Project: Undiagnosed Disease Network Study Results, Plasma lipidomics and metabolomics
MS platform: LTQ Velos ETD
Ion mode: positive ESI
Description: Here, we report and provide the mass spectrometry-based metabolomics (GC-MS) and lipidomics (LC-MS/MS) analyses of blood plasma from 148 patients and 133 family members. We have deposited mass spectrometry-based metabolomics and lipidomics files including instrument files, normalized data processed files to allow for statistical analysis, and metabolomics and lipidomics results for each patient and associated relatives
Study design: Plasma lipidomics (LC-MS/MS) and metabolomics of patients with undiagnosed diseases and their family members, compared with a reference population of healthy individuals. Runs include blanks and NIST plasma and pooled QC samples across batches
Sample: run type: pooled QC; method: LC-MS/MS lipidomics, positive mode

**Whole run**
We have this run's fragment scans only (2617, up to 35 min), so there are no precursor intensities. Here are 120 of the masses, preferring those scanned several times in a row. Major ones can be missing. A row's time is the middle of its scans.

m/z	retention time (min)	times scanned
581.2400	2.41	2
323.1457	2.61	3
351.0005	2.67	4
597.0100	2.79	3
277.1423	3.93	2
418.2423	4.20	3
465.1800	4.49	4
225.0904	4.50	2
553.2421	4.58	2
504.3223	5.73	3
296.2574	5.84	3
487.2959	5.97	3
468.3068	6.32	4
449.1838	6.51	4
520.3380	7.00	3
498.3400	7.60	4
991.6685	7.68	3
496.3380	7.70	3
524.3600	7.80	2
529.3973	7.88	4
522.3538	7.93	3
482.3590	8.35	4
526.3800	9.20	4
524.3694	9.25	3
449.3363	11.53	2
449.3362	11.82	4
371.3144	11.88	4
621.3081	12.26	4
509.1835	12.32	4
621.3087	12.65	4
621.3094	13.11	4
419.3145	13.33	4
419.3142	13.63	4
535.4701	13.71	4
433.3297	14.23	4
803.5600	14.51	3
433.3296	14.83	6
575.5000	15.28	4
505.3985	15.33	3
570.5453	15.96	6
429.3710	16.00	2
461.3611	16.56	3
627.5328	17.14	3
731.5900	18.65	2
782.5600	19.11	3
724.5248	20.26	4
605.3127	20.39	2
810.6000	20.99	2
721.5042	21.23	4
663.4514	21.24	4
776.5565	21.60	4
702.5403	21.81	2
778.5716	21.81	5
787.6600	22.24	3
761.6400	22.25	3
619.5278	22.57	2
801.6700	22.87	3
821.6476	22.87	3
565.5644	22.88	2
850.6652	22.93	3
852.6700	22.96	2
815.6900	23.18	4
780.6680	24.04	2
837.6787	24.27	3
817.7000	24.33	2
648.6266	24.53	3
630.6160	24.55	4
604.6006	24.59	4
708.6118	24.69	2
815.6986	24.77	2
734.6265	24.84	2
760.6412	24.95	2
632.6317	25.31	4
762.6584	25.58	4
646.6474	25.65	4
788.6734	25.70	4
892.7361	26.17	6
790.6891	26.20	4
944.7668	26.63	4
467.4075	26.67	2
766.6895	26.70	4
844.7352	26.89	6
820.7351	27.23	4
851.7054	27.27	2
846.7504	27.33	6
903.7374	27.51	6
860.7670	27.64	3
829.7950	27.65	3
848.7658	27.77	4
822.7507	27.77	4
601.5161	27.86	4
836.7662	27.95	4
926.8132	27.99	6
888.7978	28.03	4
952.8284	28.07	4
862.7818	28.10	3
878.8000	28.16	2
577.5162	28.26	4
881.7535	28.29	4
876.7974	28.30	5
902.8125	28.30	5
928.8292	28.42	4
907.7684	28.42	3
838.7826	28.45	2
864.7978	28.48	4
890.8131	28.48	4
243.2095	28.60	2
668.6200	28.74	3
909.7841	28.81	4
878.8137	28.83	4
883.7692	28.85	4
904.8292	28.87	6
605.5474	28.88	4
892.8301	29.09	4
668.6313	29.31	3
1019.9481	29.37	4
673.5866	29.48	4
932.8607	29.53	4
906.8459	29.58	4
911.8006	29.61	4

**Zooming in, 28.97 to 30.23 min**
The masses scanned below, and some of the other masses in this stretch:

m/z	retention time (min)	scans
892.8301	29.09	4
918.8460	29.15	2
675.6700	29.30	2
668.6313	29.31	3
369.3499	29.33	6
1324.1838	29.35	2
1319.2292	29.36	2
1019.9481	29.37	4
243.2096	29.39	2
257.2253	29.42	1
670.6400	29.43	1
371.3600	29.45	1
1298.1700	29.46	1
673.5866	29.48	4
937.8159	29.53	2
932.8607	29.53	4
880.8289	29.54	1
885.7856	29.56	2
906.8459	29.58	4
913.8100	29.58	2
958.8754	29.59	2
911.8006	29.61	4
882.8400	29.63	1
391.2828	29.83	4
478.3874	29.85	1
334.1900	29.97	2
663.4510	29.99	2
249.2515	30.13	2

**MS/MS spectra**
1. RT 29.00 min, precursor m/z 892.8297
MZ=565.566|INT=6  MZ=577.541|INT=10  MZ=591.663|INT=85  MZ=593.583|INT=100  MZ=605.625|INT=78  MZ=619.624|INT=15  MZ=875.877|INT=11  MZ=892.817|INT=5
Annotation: Best ion formula, uncertain: C56H110NO6+.

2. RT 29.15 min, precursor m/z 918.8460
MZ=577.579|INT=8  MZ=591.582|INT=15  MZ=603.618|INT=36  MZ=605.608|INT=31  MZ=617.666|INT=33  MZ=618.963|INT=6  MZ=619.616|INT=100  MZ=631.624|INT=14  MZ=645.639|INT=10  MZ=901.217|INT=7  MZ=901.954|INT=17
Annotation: Best ion formula, uncertain: C58H112NO6+.

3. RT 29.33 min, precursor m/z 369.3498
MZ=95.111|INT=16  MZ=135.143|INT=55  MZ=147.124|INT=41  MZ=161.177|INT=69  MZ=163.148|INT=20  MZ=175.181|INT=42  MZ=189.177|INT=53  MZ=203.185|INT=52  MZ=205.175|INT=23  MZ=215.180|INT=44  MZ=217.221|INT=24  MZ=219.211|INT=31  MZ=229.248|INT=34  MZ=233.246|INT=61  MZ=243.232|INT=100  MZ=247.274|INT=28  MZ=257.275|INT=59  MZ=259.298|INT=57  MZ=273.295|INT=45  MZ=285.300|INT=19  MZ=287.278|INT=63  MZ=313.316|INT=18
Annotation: Best ion formula, uncertain: C27H45+. This scan alone may not settle the call. Much of the strong signal is not assigned to this ion.

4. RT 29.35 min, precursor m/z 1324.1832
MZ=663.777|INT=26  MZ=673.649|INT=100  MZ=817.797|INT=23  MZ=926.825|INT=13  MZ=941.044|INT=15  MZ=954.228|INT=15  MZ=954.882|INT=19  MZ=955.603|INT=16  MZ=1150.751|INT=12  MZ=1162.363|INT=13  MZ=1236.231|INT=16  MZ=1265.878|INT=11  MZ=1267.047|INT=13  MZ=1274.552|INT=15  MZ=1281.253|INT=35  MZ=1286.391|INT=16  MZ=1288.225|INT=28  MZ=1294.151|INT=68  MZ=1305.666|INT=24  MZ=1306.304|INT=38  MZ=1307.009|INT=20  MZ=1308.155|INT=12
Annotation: Best ion formula, uncertain: C90H156NaO4+. This ion alone may not settle the call.

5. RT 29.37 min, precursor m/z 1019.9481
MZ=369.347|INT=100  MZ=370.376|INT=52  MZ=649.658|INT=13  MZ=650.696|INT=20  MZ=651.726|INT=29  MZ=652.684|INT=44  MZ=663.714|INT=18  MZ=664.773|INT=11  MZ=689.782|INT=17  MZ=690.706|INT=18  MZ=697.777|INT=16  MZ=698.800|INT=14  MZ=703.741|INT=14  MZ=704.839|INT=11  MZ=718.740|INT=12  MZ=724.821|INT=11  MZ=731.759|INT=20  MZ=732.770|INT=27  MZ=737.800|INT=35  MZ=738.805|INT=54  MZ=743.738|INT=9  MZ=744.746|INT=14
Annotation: Best ion formula, uncertain: C72H123O2+. This scan alone may not settle the call. Much of the strong signal is not assigned to this ion.

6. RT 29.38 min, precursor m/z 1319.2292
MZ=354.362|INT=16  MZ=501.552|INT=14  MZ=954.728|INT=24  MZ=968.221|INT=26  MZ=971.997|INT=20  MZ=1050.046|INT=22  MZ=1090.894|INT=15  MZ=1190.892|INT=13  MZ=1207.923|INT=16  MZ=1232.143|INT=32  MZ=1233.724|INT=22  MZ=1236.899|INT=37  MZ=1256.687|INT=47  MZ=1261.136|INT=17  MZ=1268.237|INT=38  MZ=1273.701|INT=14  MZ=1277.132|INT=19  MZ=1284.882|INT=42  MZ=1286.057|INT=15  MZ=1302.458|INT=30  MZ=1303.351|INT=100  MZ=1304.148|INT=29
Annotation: Composition C90H160NO4+; not identified further. This ion alone may not settle the call. Much of the strong signal is not assigned to this ion.

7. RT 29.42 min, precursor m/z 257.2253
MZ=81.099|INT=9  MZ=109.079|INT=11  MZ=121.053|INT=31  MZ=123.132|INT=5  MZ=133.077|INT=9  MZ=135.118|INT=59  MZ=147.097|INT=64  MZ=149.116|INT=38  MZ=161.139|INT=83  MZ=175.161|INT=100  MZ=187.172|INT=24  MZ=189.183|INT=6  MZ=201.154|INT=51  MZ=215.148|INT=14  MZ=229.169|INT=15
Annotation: Composition C19H29+; not identified further. This scan alone may not settle the call. Much of the strong signal is not assigned to this ion.

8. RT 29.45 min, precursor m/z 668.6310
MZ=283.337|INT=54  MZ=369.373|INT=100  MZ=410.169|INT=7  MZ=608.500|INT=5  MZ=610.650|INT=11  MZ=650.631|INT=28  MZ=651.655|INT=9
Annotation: Best ion formula, uncertain: C45H82NO2+. Confidence 0.84.
Peak assignments: 369.373: C24H49O2+

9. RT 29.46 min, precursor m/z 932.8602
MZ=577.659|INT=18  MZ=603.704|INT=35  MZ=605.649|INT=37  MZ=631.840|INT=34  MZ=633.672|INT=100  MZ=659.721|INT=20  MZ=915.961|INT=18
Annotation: Best ion formula, uncertain: C59H114NO6+.

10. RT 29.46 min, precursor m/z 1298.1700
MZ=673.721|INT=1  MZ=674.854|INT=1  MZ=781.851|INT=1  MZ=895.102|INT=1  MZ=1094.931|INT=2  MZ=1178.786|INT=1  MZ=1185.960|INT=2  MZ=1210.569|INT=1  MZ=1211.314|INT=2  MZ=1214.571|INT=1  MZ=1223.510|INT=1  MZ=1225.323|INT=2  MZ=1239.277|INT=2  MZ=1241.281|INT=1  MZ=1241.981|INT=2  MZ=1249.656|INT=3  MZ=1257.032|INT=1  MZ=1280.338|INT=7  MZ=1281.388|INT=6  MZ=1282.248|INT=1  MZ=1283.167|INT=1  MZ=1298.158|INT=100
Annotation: Best ion formula, uncertain: C90H153O4+. This ion alone may not settle the call.

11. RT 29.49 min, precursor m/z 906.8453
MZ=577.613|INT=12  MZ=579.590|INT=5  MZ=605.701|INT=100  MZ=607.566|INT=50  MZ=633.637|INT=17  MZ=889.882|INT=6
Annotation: Best ion formula, uncertain: C57H112NO6+. This scan alone may not settle the call.

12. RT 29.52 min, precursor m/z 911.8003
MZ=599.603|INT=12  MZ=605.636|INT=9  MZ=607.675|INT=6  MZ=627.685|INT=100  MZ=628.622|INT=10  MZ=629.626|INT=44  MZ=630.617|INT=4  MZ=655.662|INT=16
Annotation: Composition C57H108NaO6+; not identified further. This scan alone may not settle the call.

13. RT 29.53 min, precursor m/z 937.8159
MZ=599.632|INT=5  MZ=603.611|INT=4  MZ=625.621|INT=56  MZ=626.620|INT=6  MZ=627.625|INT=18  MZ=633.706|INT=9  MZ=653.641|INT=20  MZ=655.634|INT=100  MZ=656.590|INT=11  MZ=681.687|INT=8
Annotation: Likely formula C59H110O6 ([M+Na]+, ion C59H110NaO6+). Confidence 0.87. Class: Glycerolipids. This scan alone may not settle the call.
Peak assignments: 653.641: C42H85O4+

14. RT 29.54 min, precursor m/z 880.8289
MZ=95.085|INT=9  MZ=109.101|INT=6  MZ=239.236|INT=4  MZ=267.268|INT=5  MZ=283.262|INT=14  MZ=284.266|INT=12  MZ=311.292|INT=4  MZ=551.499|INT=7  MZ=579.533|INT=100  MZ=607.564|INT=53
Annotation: Level 3: TG 52:0 | C55H106O6 | [M+NH4]+.
Peak assignments: 95.085: C7H11+; 109.101: C8H13+; 239.236: C16H31O+; 267.268: C18H35O+; 283.262: C18H35O2+; 579.533: C37H71O4+; 607.564: C39H75O4+

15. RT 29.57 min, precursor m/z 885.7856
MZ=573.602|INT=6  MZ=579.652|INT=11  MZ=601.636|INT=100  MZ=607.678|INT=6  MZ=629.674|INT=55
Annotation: Appears at about the same time as scan 14, and the two masses fit one molecule, C55H106O6, as [M+NH4]+ there and [M+Na]+ here. That would make the ion C55H106NaO6+.

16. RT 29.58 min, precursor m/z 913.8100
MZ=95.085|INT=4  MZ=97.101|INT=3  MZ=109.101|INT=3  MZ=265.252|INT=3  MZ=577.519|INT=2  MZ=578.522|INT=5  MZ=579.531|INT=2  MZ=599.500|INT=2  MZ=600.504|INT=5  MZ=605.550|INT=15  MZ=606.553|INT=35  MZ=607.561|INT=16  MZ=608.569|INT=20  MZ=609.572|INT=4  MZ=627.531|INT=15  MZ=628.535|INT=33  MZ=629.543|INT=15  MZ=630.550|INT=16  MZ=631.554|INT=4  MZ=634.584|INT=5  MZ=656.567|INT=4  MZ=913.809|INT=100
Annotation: Best ion formula, uncertain: C57H108NaO6+. What was isolated is the M+2 isotope of that ion.

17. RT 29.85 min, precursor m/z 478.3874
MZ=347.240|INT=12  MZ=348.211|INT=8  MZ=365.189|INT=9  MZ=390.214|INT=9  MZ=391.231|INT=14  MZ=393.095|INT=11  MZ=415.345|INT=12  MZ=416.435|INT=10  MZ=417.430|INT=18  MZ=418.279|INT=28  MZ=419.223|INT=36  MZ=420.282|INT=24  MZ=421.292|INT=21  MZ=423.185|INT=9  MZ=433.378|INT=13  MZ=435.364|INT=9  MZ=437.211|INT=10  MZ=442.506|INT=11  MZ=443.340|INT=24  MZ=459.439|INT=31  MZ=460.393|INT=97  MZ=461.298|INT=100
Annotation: Best ion formula, uncertain: C29H52NO4+. This scan alone may not settle the call.

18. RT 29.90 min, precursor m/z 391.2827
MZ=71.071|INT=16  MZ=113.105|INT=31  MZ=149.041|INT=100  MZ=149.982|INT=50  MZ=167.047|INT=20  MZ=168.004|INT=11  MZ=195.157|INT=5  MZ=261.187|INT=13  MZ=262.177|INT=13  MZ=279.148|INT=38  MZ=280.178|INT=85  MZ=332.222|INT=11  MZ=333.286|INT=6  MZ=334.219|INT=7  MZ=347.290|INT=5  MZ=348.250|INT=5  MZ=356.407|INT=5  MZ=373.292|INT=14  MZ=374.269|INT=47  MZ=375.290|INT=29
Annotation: Best ion formula, uncertain: C24H39O4+. This scan alone may not settle the call. Much of the strong signal is not assigned to this ion.

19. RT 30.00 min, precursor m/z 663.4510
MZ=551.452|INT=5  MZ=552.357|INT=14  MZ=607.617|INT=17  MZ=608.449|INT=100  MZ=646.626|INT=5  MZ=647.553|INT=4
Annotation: Best ion formula, uncertain: C42H64O4P+. This scan alone may not settle the call. Much of the strong signal is not assigned to this ion.

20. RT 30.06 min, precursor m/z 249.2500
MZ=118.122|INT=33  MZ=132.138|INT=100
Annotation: Not annotated.

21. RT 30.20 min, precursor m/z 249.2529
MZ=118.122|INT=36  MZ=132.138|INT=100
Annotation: Low-mass fragments fit 132.138 C7H18NO+, 118.122 C6H16NO+.

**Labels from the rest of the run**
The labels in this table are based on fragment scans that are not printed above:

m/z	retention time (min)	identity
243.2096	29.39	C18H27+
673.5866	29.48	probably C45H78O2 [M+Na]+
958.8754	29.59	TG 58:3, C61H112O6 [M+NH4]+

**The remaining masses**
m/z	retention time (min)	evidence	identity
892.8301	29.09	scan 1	tentatively C56H110NO6+
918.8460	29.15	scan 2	tentatively C58H112NO6+
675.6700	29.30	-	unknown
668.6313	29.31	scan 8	tentatively C45H82NO2+
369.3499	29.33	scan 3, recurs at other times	tentatively C27H45+ (the spectrum may be mixed) (perhaps background, or a peak's tail)
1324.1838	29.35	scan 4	tentatively C90H156NaO4+
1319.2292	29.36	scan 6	probably C90H160NO4+ (the spectrum may be mixed)
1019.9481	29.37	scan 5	tentatively C72H123O2+ (the spectrum may be mixed)
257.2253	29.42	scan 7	probably C19H29+ (the spectrum may be mixed)
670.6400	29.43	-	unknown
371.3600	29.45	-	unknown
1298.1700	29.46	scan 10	tentatively C90H153O4+
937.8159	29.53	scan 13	probably C59H110O6 [M+Na]+
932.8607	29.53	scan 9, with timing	probably [M+NH4]+ of the molecule that gives 937.8159 (C59H110O6)
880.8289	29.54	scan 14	TG 52:0, C55H106O6 [M+NH4]+
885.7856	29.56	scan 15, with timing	probably [M+Na]+ of the molecule that gives 880.8289 (TG 52:0)
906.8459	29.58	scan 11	tentatively C57H112NO6+
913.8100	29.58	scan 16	perhaps an isotope peak of C57H108NaO6+
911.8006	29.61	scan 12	probably C57H108NaO6+
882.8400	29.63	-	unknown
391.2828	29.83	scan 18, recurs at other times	tentatively C24H39O4+ (the spectrum may be mixed) (perhaps background, or a peak's tail)
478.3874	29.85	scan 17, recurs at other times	tentatively C29H52NO4+ (perhaps background, or a peak's tail)
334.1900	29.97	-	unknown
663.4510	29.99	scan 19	tentatively C42H64O4P+ (the spectrum may be mixed)
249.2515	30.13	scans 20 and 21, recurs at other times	unknown (perhaps background, or a peak's tail)

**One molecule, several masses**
- At 29.53 min, 2 masses probably come from one molecule, C59H110O6: 937.8159 [M+Na]+ and 932.8607 [M+NH4]+.
- At 29.54 min, 2 masses probably come from one molecule, TG 52:0 (C55H106O6): 880.8289 [M+NH4]+ and 885.7856 [M+Na]+.